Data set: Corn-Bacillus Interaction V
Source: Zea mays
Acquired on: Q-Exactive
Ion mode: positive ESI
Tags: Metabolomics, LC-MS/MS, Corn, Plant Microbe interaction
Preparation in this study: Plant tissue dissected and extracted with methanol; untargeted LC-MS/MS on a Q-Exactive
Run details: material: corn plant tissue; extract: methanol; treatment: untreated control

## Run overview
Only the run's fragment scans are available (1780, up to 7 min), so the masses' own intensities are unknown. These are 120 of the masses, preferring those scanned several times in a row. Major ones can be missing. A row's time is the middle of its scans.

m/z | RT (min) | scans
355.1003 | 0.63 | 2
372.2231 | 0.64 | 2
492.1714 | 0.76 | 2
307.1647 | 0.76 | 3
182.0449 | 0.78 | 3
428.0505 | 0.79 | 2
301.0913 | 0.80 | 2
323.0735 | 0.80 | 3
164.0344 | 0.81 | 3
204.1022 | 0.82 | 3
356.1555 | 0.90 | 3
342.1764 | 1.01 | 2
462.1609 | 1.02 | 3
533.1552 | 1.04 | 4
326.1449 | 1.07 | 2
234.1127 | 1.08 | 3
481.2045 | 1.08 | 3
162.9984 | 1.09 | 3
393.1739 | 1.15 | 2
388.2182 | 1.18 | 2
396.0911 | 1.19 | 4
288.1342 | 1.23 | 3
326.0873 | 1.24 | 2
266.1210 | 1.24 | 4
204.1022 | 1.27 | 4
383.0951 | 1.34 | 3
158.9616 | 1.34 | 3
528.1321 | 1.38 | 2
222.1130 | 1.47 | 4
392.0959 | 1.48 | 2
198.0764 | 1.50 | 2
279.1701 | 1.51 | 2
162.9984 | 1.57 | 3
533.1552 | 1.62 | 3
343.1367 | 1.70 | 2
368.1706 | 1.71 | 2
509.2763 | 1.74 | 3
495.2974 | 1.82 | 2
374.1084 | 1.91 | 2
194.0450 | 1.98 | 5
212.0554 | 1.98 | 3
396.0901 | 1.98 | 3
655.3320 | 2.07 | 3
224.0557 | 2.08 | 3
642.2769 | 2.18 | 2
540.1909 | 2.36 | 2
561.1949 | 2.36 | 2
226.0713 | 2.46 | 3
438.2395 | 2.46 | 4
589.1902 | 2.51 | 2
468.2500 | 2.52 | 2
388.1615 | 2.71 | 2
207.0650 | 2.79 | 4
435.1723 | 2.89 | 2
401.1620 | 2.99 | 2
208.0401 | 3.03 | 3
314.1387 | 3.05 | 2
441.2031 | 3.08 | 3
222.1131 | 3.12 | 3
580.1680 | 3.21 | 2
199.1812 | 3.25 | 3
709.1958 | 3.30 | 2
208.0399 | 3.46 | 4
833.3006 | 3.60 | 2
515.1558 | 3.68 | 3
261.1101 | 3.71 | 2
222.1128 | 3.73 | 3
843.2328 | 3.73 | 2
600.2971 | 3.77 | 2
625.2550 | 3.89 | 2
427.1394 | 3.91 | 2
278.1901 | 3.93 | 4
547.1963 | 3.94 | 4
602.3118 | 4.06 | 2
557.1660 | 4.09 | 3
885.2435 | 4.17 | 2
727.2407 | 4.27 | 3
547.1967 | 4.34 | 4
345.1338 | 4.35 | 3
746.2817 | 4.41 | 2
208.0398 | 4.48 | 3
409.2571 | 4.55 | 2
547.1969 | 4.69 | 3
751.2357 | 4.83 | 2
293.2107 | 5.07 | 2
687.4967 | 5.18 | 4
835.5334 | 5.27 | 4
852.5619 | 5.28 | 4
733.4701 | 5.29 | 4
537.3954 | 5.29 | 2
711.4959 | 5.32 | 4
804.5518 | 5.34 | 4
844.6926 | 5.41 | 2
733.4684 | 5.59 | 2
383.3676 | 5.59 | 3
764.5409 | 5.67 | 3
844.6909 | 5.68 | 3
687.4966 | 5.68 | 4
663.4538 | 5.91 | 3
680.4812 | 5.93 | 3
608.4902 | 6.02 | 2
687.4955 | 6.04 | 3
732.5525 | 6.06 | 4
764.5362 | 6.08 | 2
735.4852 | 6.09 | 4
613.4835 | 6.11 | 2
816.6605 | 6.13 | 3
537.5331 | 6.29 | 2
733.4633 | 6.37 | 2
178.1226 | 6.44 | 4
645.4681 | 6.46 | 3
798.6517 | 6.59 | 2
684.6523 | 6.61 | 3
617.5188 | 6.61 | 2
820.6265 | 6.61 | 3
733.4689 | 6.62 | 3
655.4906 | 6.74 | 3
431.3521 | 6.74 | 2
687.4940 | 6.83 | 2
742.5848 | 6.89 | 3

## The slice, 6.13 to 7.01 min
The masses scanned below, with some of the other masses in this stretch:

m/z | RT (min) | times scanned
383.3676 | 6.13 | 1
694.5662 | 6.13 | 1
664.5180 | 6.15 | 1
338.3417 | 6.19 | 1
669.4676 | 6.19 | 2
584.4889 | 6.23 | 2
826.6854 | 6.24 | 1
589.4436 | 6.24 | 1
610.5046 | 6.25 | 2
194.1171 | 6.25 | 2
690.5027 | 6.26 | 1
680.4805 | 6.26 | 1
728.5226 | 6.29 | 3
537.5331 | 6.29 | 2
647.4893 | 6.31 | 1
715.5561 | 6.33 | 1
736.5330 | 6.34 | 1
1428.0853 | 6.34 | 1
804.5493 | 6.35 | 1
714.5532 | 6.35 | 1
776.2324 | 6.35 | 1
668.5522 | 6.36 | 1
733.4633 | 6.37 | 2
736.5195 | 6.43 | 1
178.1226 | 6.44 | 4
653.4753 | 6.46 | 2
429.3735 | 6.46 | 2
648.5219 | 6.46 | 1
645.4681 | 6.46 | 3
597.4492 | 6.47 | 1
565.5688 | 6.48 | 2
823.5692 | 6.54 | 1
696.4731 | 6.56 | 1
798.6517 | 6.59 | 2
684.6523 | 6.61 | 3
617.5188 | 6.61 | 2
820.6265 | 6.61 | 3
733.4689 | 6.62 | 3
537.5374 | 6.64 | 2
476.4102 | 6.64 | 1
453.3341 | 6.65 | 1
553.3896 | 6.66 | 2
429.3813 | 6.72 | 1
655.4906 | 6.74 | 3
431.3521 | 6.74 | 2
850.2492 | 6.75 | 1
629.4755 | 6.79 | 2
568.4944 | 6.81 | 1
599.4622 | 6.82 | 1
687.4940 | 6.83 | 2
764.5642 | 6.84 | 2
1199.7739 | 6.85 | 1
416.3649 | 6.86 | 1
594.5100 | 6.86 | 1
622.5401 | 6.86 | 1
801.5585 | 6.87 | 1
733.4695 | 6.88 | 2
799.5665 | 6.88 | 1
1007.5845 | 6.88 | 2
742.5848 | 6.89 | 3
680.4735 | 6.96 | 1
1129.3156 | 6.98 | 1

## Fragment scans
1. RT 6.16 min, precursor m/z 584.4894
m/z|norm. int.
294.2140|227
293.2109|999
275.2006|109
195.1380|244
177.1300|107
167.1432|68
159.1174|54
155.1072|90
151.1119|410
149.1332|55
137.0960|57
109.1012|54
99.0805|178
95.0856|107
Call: Small ions: 167.1432 C11H19O+, 155.1072 C9H15O2+, 151.1119 C10H15O+, 99.0805 C6H11O+, 95.0856 C7H11+. Tentative formulas, best first: C34H66NO6+, score 0.64. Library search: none.

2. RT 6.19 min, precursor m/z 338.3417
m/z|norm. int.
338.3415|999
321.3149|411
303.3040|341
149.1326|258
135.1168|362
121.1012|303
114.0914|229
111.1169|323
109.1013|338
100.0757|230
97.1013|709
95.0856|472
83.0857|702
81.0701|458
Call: Mass differences fit NH3 to 321.3149, H2O + NH3 to 303.3040. Ion C22H44NO+, likely [M+H]+ of C22H43NO; structure open. Class: Fatty Acyls.

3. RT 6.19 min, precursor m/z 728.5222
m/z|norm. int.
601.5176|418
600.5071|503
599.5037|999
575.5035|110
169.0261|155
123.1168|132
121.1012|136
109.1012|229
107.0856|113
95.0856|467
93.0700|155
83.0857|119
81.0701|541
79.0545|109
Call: Likely CCCCCC=CCC=CCCCCCCCC(=O)OCC(COP(=O)(O)OC)OC(=O)CCCCCCCC=CCC=CCCCCC or a close isomer (C40H71O8P, [M+NH4]+).

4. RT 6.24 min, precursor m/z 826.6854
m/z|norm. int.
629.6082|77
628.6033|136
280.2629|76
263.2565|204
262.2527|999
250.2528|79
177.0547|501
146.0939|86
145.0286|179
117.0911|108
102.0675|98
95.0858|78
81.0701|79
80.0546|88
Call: Small ions: 117.0911 C6H13O2+, 95.0858 C7H11+, 81.0701 C6H9+. No confident formula. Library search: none.

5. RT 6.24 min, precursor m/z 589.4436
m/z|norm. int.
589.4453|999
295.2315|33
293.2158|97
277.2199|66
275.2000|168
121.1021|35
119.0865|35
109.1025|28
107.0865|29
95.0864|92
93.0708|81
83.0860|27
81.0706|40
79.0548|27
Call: Small ions: 83.0860 C6H11+, 81.0706 C6H9+, 79.0548 C6H7+. No confident formula. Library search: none.

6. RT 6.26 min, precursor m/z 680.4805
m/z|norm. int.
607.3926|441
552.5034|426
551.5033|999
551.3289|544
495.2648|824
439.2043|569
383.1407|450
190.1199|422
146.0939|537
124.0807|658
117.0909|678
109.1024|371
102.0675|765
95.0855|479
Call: Composition C42H67NO4P+; not identified further. Another ion of the same compound would help confirm this.

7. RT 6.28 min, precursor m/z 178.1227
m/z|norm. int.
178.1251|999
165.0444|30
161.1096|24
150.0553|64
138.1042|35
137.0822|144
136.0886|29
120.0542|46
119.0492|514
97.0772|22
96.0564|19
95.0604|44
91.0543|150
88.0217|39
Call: Mass differences fit C3H9N to 119.0492. Small ions: 137.0822 C6H9N4+, 91.0543 C7H7+. Commonly read as 91.0543 (benzyl or tropylium), though other structures fit. Tentative formulas, best first: C11H16NO+, score 0.31. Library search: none.

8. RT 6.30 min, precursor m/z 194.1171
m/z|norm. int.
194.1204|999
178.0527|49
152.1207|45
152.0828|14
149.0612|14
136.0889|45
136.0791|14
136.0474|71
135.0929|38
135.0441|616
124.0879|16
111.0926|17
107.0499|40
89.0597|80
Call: Mass differences fit C3H9N to 135.0441. Small ions: 89.0597 C4H9O2+. Tentative formulas, best first: C11H16NO2+, score 0.48. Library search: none.

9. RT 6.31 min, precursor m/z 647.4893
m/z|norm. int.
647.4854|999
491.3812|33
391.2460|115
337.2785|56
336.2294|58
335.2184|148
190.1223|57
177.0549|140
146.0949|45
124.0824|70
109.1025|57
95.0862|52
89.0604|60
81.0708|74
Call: Best ion formula, uncertain: C37H68NaO7+. This scan alone may not settle the call.

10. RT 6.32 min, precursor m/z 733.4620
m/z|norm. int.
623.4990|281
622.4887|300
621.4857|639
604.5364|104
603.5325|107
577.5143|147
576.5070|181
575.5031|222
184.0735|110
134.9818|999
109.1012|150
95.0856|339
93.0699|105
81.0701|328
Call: Small ions: 109.1012 C8H13+, 95.0856 C7H11+, 93.0699 C7H9+, 81.0701 C6H9+. No confident formula. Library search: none.

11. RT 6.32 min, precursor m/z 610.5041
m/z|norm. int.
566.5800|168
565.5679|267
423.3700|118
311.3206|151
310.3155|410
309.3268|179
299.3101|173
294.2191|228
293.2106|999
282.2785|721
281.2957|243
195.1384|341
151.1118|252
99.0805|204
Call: Best ion formula, uncertain: C36H68NO6+.

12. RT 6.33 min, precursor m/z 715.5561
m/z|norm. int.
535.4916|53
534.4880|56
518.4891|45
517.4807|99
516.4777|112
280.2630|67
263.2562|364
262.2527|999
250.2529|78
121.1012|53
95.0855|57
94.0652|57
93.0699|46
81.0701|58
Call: A weak lead: HexCer 34:2;O3, C40H75NO9, [M+H]+. What was isolated is the M+1 isotope of that ion.

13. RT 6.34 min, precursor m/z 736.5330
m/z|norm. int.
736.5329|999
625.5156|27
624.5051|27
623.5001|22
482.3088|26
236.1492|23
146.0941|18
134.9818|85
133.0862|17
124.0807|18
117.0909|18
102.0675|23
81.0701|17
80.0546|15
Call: Best ion formula, uncertain: C40H75NNaO9+. Class: Sphingolipids. This scan alone may not settle the call.

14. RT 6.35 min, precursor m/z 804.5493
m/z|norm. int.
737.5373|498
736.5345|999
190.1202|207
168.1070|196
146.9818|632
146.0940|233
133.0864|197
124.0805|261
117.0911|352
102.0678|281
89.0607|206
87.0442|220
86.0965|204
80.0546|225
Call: Best ion formula, uncertain: C44H80NNaO8P+. This scan alone may not settle the call.

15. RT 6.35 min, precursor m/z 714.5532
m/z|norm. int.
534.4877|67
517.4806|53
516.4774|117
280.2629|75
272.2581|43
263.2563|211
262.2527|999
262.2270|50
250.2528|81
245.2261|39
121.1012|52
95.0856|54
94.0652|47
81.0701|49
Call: A weak lead: HexCer 34:2;O3, C40H75NO9, [M+H]+.

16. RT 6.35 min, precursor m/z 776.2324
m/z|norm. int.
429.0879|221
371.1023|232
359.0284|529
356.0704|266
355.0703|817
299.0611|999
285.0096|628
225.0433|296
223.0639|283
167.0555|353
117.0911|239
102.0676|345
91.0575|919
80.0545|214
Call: Reads as siloxane background ion.

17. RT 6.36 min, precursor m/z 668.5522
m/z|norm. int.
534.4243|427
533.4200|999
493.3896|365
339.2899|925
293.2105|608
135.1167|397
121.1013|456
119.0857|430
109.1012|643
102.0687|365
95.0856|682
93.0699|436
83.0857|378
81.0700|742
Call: Small ions: 121.1013 C9H13+, 109.1012 C8H13+, 95.0856 C7H11+, 93.0699 C7H9+, 81.0700 C6H9+. No confident formula. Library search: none.

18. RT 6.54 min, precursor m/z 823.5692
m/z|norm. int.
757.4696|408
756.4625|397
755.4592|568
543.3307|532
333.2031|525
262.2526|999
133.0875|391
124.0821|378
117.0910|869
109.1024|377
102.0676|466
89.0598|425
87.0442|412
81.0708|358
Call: Small ions: 117.0910 C6H13O2+, 89.0598 C4H9O2+, 87.0442 C4H7O2+. Commonly read as 89.0598 (polyethylene glycol unit), though other structures fit. No confident formula. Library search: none.

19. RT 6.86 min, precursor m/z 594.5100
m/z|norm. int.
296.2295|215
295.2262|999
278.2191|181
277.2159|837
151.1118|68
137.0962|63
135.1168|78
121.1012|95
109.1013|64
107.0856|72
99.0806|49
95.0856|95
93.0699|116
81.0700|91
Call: Ion C36H68NO5+, likely [M+NH4]+ of C36H64O5; structure open.

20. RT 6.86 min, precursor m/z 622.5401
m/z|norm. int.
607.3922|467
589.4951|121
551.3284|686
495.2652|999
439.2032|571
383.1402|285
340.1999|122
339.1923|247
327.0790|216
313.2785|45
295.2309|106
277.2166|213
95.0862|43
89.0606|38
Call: Best ion formula, uncertain: C38H72NO5+. Much of the strong signal is not assigned to this ion.

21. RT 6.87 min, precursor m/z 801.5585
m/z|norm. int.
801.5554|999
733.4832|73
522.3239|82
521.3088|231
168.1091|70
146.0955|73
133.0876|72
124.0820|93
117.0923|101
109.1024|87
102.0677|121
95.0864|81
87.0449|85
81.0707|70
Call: No confident formula. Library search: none.

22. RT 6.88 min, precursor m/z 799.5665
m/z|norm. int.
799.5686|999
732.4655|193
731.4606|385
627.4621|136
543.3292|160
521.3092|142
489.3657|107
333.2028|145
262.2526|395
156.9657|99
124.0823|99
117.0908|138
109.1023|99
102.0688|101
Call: No confident formula. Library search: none.

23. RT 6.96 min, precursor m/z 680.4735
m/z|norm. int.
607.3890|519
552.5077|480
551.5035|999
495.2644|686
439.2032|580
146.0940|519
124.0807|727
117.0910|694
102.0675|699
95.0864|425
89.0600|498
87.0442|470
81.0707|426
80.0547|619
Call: Small ions: 117.0910 C6H13O2+, 89.0600 C4H9O2+, 87.0442 C4H7O2+. Commonly read as 89.0600 (polyethylene glycol unit), though other structures fit. No confident formula. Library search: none.

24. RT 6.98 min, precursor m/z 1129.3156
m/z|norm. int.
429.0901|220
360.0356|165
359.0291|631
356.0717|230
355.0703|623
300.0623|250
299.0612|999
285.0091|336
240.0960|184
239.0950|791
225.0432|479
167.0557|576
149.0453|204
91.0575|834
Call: Reads as siloxane background ion.

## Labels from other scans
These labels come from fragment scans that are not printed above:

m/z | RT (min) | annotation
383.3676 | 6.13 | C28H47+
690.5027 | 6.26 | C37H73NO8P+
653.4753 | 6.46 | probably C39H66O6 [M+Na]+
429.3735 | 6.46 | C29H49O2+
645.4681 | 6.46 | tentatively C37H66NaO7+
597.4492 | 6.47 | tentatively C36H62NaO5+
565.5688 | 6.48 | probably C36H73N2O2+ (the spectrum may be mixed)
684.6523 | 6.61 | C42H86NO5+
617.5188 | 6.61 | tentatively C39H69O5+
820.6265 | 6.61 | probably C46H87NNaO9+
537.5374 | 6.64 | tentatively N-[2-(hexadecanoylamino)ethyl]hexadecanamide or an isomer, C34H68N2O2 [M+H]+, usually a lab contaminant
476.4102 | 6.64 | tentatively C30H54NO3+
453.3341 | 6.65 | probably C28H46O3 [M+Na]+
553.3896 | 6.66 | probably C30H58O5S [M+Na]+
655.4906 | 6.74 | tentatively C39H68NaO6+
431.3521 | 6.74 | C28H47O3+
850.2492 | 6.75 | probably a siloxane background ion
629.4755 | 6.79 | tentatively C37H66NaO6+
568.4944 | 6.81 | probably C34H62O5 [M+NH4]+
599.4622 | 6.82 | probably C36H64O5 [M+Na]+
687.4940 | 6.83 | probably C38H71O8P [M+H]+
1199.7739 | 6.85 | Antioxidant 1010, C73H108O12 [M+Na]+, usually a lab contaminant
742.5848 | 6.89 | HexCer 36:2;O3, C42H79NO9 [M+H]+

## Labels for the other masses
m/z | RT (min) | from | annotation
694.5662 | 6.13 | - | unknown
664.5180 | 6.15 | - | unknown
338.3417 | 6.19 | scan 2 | probably C22H43NO [M+H]+
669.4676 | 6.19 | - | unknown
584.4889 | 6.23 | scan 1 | unknown
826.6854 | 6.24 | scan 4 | unknown
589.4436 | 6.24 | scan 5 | unknown
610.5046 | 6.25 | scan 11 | tentatively C36H68NO6+
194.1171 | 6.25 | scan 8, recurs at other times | unknown (perhaps background, or a peak's tail)
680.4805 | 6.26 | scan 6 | probably C42H67NO4P+
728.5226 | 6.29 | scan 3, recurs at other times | likely CCCCCC=CCC=CCCCCCCCC(=O)OCC(COP(=O)(O)OC)OC(=O)CCCCCCCC=CCC=CCCCCC or an isomer, C40H71O8P [M+NH4]+ (perhaps background, or a peak's tail)
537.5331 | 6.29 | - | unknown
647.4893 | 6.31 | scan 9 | tentatively C37H68NaO7+
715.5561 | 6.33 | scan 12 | perhaps an isotope peak of C40H76NO9+
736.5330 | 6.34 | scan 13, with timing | probably [M+Na]+ of the molecule that gives 714.5532 (tentatively HexCer 34:2;O3)
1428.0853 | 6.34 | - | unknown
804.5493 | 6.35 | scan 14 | tentatively C44H80NNaO8P+
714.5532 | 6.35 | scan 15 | tentatively HexCer 34:2;O3, C40H75NO9 [M+H]+
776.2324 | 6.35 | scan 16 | probably a siloxane background ion
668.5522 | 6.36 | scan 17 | unknown
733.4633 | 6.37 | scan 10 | unknown
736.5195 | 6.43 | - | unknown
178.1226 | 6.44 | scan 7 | unknown
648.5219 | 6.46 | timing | probably [M+NH4]+ of the molecule that gives 653.4753 (C39H66O6)
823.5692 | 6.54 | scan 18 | unknown
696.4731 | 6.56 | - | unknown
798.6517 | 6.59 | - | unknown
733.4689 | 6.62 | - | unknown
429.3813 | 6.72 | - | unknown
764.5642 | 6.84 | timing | probably [M+Na]+ of the molecule that gives 742.5848 (HexCer 36:2;O3)
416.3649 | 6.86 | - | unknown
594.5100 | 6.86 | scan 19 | probably C36H64O5 [M+NH4]+
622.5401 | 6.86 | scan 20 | tentatively C38H72NO5+ (the spectrum may be mixed)
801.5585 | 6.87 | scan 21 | unknown
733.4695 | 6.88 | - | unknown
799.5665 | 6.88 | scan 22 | unknown
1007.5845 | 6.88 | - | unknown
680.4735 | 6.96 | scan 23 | unknown
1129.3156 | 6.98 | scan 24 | probably a siloxane background ion

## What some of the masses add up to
- At 6.35 min, 2 masses probably come from one molecule, tentatively HexCer 34:2;O3 (C40H75NO9): 714.5532 [M+H]+ and 736.5330 [M+Na]+.
- At 6.46 min, 2 masses probably come from one molecule, C39H66O6: 653.4753 [M+Na]+ and 648.5219 [M+NH4]+.
- At 6.89 min, 2 masses probably come from one molecule, HexCer 36:2;O3 (C42H79NO9): 742.5848 [M+H]+ and 764.5642 [M+Na]+.